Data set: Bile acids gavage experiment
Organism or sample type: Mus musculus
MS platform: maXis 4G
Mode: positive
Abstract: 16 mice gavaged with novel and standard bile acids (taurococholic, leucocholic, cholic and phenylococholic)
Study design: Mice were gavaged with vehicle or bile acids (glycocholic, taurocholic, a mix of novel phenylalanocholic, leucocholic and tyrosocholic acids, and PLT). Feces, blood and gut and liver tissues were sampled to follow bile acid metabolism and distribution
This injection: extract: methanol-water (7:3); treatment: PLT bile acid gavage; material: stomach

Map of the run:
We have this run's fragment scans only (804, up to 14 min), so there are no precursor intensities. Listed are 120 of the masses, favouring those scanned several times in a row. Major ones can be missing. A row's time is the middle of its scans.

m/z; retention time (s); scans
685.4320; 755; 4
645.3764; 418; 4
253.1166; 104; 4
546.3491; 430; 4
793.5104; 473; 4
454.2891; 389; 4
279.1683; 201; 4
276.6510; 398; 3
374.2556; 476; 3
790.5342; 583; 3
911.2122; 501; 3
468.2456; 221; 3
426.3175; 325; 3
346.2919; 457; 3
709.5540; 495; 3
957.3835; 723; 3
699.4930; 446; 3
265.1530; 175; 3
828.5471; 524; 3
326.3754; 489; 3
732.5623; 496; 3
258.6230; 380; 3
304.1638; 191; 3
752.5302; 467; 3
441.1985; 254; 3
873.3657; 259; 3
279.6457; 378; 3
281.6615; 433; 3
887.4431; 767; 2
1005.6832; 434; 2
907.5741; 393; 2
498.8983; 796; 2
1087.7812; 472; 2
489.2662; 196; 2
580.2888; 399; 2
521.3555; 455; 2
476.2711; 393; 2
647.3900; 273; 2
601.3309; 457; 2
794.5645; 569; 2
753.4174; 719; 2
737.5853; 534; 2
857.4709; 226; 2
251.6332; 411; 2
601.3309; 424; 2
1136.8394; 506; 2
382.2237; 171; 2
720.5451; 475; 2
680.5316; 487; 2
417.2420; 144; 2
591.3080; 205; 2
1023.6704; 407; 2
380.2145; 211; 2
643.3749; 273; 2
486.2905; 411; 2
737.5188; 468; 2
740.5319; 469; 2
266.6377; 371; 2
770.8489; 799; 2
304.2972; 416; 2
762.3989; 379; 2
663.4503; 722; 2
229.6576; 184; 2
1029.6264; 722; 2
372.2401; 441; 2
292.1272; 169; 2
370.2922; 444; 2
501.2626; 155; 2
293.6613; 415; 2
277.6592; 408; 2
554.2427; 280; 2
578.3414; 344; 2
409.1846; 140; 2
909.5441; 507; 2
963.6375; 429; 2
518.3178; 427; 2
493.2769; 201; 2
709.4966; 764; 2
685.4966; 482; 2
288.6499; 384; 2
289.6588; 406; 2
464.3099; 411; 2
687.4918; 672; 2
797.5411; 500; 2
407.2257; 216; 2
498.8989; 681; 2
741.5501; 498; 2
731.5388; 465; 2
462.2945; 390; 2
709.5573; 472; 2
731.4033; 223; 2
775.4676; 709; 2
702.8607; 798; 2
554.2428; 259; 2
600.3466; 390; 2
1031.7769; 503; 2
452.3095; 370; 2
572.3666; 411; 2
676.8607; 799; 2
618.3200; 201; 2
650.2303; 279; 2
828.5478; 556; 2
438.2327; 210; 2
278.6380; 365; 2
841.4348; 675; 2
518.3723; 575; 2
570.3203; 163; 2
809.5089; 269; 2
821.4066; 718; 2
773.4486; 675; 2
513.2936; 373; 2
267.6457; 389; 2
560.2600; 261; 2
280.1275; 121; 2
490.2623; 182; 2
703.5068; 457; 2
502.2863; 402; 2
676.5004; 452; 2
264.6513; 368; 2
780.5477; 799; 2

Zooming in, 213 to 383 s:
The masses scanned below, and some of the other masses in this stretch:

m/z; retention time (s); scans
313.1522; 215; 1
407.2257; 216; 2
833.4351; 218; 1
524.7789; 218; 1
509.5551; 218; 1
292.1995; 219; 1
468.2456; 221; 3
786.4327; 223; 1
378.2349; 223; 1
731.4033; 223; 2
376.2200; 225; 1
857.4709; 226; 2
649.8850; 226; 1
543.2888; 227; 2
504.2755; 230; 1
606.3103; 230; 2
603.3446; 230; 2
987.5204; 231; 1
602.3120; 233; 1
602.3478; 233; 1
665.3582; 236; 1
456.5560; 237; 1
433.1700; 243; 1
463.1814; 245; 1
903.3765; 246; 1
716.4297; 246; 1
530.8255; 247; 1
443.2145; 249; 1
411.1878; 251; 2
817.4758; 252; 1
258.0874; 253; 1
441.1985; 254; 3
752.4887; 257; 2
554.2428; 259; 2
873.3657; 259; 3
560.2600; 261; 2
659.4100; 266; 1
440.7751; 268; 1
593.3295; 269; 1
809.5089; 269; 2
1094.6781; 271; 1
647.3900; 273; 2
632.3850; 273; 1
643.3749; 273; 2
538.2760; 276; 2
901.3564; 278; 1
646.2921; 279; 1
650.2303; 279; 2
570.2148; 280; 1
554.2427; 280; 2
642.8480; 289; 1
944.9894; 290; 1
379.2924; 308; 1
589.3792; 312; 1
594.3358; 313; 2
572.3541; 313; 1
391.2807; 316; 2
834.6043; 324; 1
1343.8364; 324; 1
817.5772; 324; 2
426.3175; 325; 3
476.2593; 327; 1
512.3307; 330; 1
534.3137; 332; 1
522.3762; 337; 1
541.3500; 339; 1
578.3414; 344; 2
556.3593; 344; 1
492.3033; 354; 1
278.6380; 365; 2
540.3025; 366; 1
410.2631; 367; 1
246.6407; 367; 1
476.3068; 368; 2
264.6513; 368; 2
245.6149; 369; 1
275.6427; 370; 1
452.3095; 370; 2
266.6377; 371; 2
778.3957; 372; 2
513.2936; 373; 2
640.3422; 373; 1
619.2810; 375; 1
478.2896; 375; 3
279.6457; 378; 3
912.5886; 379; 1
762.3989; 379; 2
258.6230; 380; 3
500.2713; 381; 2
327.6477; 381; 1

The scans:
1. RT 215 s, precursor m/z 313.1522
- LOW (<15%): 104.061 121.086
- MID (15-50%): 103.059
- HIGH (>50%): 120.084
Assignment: [M+H]+ of C18H20N2O3; a weak lead is Phe-Phe, NC(Cc1ccccc1)C(=O)NC(Cc1ccccc1)C(=O)O or something close to it. Some main peaks are unassigned, so the spectrum may be mixed.

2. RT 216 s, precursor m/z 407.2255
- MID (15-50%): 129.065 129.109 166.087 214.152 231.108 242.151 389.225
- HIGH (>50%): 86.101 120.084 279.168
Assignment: Ion C20H31N4O5+, likely [M+H]+ of C20H30N4O5; structure open.

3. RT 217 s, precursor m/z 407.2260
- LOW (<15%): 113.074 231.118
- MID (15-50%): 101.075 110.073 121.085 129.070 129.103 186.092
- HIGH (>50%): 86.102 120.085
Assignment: Ion formula probably C20H31N4O5+. Some main peaks are unassigned, so the spectrum may be mixed.

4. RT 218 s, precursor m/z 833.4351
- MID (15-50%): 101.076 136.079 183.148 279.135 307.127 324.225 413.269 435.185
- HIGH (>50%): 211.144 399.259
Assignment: No annotation.

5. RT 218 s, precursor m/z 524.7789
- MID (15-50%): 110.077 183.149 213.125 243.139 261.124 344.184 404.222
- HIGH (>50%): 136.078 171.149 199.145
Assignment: Unknown.

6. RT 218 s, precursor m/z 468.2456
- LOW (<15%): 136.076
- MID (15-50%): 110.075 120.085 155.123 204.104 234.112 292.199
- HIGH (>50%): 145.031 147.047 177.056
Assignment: The ion is C26H34N3O5+. This scan alone may not settle the call. Some main peaks are unassigned, so the spectrum may be mixed.

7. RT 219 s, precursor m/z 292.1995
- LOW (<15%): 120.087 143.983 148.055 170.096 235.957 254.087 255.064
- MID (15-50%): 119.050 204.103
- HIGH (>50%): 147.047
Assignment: Ion formula probably C16H26N3O2+. Possibly formed in the source. Some main peaks are unassigned, so the spectrum may be mixed.

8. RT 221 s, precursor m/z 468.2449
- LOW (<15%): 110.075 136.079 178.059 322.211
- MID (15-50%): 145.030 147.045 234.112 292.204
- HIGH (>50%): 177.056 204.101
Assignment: [M+H]+ of C26H33N3O5; a weak lead is COc1cc(C=CC(=O)NCCCCNCCCNC(=O)C=Cc2ccc(O)cc2)ccc1O or something close to it. This scan alone may not settle the call.
Annotated peaks: 234.112: C13H16NO3+ | 204.101: C12H14NO2+ | 177.056: C10H9O3+ | 147.045: C9H7O2+
Structure candidates for C26H33N3O5 [M+H]+, most likely first: COc1cc(C=CC(=O)NCCCCNCCCNC(=O)C=Cc2ccc(O)cc2)ccc1O, p=7% | COc1cc(C=CC(=O)NCCCCN(CCCN)C(=O)C=Cc2ccc(O)cc2)ccc1O, p=6% | COc1cc(C=CC(=O)N(CCCCN)CCCNC(=O)C=Cc2ccc(O)cc2)ccc1O, p=5% | COc1cc(C=CC(=O)N(CCCN)CCCCNC(=O)C=Cc2ccc(O)cc2)ccc1O, p=4% | something else, p=78%

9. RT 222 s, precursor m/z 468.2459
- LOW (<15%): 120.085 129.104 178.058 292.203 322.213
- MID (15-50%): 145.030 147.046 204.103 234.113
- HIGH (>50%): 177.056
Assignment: [M+H]+ of C26H33N3O5; a weak lead is COc1cc(C=CC(=O)NCCCCNCCCNC(=O)C=Cc2ccc(O)cc2)ccc1O or something close to it. This scan alone may not settle the call.
Annotated peaks: 322.213: C17H28N3O3+ | 292.203: C16H26N3O2+ | 234.113: C13H16NO3+ | 204.103: C12H14NO2+ | 177.056: C10H9O3+
Structure candidates for C26H33N3O5 [M+H]+, most likely first: COc1cc(C=CC(=O)NCCCCNCCCNC(=O)C=Cc2ccc(O)cc2)ccc1O, p=7% | COc1cc(C=CC(=O)NCCCCN(CCCN)C(=O)C=Cc2ccc(O)cc2)ccc1O, p=6% | COc1cc(C=CC(=O)N(CCCCN)CCCNC(=O)C=Cc2ccc(O)cc2)ccc1O, p=5% | COc1cc(C=CC(=O)N(CCCN)CCCCNC(=O)C=Cc2ccc(O)cc2)ccc1O, p=4% | something else, p=78%

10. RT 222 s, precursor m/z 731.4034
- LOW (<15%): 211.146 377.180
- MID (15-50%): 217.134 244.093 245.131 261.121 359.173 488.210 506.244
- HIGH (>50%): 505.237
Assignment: Ion C35H55N8O9+, likely [M+H]+ of C35H54N8O9; structure open. This scan alone may not settle the call.
Annotated peaks: 505.237: C18H33N8O9+ | 488.210: C18H30N7O9+ | 261.121: C10H13N8O+ | 217.134: C13H17N2O+

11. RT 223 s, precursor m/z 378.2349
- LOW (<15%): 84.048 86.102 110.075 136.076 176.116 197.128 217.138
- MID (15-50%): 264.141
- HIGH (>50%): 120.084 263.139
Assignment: Ion C20H32N3O4+, likely [M+H]+ of C20H31N3O4; structure open. This scan alone may not settle the call.
Annotated peaks: 263.139: C14H19N2O3+ | 136.076: C8H10NO+
Structure candidates for C20H31N3O4 [M+H]+, most likely first: Phe-Val-Ile, CCC(C)C(NC(=O)C(NC(=O)C(N)Cc1ccccc1)C(C)C)C(=O)O, p=12% | Phe-Ile-Val, CCC(C)C(NC(=O)C(N)Cc1ccccc1)C(=O)NC(C(=O)O)C(C)C, p=9% | Leu-Phe-Val, CC(C)CC(N)C(=O)NC(Cc1ccccc1)C(=O)NC(C(=O)O)C(C)C, p=4% | Phe-Val-Leu, CC(C)CC(NC(=O)C(NC(=O)C(N)Cc1ccccc1)C(C)C)C(=O)O, p=3% | something else, p=72%

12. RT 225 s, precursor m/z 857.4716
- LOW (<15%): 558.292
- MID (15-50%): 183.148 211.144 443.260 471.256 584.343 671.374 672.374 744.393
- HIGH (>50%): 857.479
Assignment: Ion formula probably C42H65N8O11+.
Annotated peaks: 857.479: C42H65N8O11+ precursor | 744.393: C36H54N7O10+ | 211.144: C11H19N2O2+

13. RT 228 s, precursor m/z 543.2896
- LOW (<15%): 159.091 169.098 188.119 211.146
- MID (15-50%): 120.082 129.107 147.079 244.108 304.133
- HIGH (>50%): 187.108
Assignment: By mass alone: 169.098 C8H13N2O2+, 159.091 C10H11N2+.

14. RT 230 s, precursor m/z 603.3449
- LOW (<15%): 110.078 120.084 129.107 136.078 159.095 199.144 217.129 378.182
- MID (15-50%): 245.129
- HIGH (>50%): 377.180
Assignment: Ion C30H47N6O7+, likely [M+H]+ of C30H46N6O7; structure open. This scan alone may not settle the call.
Annotated peaks: 377.180: C13H25N6O7+ | 245.129: C14H17N2O2+ | 217.129: C8H17N4O3+ | 199.144: C10H19N2O2+

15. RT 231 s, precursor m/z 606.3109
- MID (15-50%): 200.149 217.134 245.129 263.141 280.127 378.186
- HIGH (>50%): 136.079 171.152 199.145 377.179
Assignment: Ion formula probably C29H44N5O9+. This scan alone may not settle the call.
Annotated peaks: 378.186: C15H28N3O8+ | 263.141: C14H19N2O3+ | 245.129: C14H17N2O2+ | 217.134: C13H17N2O+ | 199.145: C10H19N2O2+

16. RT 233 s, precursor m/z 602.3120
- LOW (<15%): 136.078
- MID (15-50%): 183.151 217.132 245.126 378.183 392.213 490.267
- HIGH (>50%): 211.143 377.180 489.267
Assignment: Ion formula probably C28H45N5NaO8+. Another ion of the same compound would help confirm this.
Annotated peaks: 489.267: C23H38N4NaO6+ | 377.180: C16H26N4NaO5+ | 217.132: C11H18N2NaO+ | 211.143: C9H17N5O+•

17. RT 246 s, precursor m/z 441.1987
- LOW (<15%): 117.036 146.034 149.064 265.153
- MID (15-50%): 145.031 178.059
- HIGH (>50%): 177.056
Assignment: The ion is C24H29N2O6+. This scan alone may not settle the call.

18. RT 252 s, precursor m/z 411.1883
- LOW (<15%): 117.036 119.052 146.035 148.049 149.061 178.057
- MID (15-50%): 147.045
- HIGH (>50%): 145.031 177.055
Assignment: The ion is C23H27N2O5+. This scan alone may not settle the call.

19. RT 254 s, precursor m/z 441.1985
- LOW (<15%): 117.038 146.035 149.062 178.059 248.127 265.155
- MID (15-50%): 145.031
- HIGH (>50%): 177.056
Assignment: The ion is C24H29N2O6+. This scan alone may not settle the call.

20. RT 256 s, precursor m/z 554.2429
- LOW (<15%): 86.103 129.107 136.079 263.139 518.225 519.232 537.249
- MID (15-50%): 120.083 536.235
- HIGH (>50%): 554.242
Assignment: Mass differences fit 2 H2O to 518.225. Formula candidates: C30H34F2N3O5+ 0.17; C27H35F3N3O6+ 0.11.

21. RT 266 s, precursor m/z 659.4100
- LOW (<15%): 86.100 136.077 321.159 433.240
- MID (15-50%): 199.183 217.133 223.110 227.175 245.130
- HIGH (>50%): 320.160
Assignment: Ion C34H55N6O7+, likely [M+H]+ of C34H54N6O7; structure open.
Annotated peaks: 433.240: C17H33N6O7+ | 245.130: C14H17N2O2+ | 227.175: C12H23N2O2+ | 223.110: C14H13N3+• | 217.133: C13H17N2O+

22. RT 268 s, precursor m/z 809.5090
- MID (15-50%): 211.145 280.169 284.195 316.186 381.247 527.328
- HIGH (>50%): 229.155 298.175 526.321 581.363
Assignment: Ion formula probably C39H69N8O10+.
Annotated peaks: 581.363: C23H49N8O9+ | 526.321: C20H44N7O9+ | 316.186: C14H26N3O5+ | 284.195: C12H24N6O2+• | 280.169: C19H22NO+ | 229.155: C11H21N2O3+ | 211.145: C11H19N2O2+

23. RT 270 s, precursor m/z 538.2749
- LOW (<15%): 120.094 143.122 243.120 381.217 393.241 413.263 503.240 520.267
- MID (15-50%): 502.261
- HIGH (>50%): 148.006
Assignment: Ion formula probably C26H45NNaO7S+.
Annotated peaks: 148.006: C4H6NO3S+

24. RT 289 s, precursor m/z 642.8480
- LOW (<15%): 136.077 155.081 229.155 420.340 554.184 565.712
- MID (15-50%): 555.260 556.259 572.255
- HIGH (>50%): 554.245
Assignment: By mass alone: 136.077 C8H10NO+.

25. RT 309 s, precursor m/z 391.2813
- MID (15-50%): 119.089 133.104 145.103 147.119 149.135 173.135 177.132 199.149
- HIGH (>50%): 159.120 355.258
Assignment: The ion is C24H39O4+. This scan alone may not settle the call. Some main peaks are unassigned, so the spectrum may be mixed.

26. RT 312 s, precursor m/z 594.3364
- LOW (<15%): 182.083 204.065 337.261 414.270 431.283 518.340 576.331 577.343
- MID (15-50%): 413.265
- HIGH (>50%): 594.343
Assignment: The ion is C33H49NNaO7+.

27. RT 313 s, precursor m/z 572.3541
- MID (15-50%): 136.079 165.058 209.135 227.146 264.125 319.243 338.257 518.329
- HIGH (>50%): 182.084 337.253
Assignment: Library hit: Tyr-CA; C33H49NO7; [M+H]+; CC(CCC(=O)NC(Cc1ccc(O)cc1)C(=O)O)C1CCC2C3C(O)CC4CC(O)CCC4(C)C3CC(O)C12C.
Annotated peaks: 518.329: C33H44NO4+ (3 H2O lost) | 337.253: C24H33O+ | 319.243: C24H31+ | 264.125: C14H18NO4+ | 165.058: C12H7N+•

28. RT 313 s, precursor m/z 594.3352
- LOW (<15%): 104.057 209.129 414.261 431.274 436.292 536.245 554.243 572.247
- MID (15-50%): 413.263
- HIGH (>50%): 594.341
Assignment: Appears at about the same time as scan 27, and together they fit one molecule, C33H49NO7, as [M+H]+ there and [M+Na]+ here. The ion is then C33H49NNaO7+.

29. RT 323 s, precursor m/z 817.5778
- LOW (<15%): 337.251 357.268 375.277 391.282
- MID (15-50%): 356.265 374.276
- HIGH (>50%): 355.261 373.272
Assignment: The ion is C48H81O10+. This scan alone may not settle the call.

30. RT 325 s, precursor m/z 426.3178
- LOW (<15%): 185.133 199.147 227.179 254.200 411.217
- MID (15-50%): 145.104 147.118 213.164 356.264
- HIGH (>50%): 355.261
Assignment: The ion is C24H44NO5+. This scan alone may not settle the call.

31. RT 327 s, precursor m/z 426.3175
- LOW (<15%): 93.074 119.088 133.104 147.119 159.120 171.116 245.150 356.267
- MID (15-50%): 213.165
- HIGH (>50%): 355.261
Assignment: The ion is C24H44NO5+. This scan alone may not settle the call.

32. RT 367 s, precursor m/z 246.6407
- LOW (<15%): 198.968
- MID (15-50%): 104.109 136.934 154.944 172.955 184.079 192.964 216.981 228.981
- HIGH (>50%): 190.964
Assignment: Likely inorganic or metal-containing ion.

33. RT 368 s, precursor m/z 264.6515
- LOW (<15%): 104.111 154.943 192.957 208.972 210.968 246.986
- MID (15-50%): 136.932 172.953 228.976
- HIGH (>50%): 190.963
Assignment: Likely inorganic or metal-containing ion.

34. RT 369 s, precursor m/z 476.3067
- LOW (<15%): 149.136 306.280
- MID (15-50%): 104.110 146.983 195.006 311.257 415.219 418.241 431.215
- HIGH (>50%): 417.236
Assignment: A weak lead: LPC O-14:0, C22H48NO6P, [M+Na]+.

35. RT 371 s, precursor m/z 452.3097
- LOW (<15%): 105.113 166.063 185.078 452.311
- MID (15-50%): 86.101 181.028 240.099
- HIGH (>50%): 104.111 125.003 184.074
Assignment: Ion C22H47NO6P+, likely [M+H]+ of C22H46NO6P; structure open. This scan alone may not settle the call.
Annotated peaks: 452.311: C22H47NO6P+ precursor | 240.099: C8H19NO5P+ | 184.074: C5H15NO4P+ | 166.063: C5H13NO3P+

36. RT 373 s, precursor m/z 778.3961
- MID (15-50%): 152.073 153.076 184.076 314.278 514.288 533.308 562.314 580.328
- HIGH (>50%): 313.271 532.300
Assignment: Unknown.

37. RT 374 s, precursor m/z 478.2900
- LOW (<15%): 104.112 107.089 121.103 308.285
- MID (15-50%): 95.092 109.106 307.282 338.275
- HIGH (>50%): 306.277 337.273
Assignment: The ion is C23H45NO7P+.

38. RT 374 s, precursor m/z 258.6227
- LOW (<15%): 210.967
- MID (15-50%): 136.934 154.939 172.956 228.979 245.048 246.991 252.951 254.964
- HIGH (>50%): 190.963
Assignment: Likely inorganic or metal-containing ion. This scan alone may not settle the call.

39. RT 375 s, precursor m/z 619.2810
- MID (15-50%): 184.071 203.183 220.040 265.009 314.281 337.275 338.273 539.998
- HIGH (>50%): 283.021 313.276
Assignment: No confident match or formula.

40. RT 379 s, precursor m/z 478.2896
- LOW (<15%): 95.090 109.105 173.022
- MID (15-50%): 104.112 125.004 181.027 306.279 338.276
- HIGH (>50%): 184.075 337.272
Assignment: The ion is C23H45NO7P+.

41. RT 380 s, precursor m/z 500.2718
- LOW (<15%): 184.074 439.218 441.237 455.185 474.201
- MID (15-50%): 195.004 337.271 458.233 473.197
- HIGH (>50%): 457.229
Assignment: The ion is C23H44NNaO7P+.

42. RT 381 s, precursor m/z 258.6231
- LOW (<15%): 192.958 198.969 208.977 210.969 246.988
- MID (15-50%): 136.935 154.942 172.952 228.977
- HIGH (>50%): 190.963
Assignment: Likely inorganic or metal-containing ion.

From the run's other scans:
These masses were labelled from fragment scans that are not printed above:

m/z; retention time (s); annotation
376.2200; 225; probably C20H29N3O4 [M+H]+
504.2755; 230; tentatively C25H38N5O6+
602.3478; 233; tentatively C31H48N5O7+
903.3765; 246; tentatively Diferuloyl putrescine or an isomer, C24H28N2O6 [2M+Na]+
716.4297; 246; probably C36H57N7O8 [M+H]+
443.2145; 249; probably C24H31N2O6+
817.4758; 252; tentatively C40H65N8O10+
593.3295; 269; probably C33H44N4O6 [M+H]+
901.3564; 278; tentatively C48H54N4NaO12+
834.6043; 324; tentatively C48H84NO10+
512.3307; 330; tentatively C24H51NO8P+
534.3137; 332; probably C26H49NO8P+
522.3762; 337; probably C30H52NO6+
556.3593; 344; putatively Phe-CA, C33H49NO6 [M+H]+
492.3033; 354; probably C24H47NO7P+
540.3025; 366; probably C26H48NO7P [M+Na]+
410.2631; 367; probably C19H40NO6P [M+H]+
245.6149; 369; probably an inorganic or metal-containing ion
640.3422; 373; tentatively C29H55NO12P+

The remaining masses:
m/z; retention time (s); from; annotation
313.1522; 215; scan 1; tentatively Phe-Phe or an isomer, C18H20N2O3 [M+H]+ (the spectrum may be mixed)
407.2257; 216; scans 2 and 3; probably C20H30N4O5 [M+H]+
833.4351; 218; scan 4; no label
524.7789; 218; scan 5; no label
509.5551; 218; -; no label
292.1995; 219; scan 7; tentatively C16H26N3O2+ (the spectrum may be mixed)
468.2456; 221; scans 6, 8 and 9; tentatively COc1cc(C=CC(=O)NCCCCNCCCNC(=O)C=Cc2ccc(O)cc2)ccc1O or an isomer, C26H33N3O5 [M+H]+
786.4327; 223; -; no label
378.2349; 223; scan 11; probably C20H31N3O4 [M+H]+
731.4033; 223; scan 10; probably C35H54N8O9 [M+H]+
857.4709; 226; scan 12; tentatively C42H65N8O11+
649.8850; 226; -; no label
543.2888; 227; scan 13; no label
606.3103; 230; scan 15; tentatively C29H44N5O9+
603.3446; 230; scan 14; probably C30H46N6O7 [M+H]+
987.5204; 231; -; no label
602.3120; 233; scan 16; tentatively C28H45N5NaO8+
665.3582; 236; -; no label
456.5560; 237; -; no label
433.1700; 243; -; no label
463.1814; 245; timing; probably [M+Na]+ of the molecule that gives 903.3765 (tentatively Diferuloyl putrescine or an isomer)
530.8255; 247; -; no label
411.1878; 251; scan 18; probably C23H27N2O5+
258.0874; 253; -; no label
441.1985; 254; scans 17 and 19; probably C24H29N2O6+
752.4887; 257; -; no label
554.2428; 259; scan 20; no label
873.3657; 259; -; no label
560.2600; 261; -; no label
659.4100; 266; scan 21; probably C34H54N6O7 [M+H]+
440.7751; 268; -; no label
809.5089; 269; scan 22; tentatively C39H69N8O10+
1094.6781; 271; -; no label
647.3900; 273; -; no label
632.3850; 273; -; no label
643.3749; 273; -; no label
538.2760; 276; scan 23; tentatively C26H45NNaO7S+
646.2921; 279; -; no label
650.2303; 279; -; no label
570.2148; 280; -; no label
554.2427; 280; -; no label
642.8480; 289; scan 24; no label
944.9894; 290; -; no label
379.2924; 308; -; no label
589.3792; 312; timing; probably [M+NH4]+ of the molecule that gives 572.3541 (putatively Tyr-CA)
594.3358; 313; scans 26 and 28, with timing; probably [M+Na]+ of the molecule that gives 572.3541 (putatively Tyr-CA)
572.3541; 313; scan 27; putatively Tyr-CA, C33H49NO7 [M+H]+
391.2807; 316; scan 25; probably C24H39O4+ (the spectrum may be mixed)
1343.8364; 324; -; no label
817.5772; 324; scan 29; probably C48H81O10+
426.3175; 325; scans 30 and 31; probably C24H44NO5+
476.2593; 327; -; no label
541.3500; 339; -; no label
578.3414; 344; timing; probably [M+Na]+ of the molecule that gives 556.3593 (putatively Phe-CA)
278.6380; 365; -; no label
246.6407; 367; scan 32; probably an inorganic or metal-containing ion
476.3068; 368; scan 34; tentatively LPC O-14:0, C22H48NO6P [M+Na]+
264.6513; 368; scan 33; probably an inorganic or metal-containing ion
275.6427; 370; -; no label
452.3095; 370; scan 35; probably C22H46NO6P [M+H]+
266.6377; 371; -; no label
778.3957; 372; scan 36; no label
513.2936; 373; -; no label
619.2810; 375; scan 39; no label
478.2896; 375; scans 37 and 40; probably C23H45NO7P+
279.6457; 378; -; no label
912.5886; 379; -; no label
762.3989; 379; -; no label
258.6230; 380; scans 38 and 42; probably an inorganic or metal-containing ion
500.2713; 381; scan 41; probably C23H44NNaO7P+
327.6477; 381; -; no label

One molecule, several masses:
- At 246 s, 2 masses probably come from one molecule, tentatively Diferuloyl putrescine or an isomer (C24H28N2O6): 903.3765 [2M+Na]+ and 463.1814 [M+Na]+.
- At 313 s, 3 masses probably come from one molecule, putatively Tyr-CA (C33H49NO7): 572.3541 [M+H]+, 594.3358 [M+Na]+ and 589.3792 [M+NH4]+.
- At 344 s, 2 masses probably come from one molecule, putatively Phe-CA (C33H49NO6): 556.3593 [M+H]+ and 578.3414 [M+Na]+.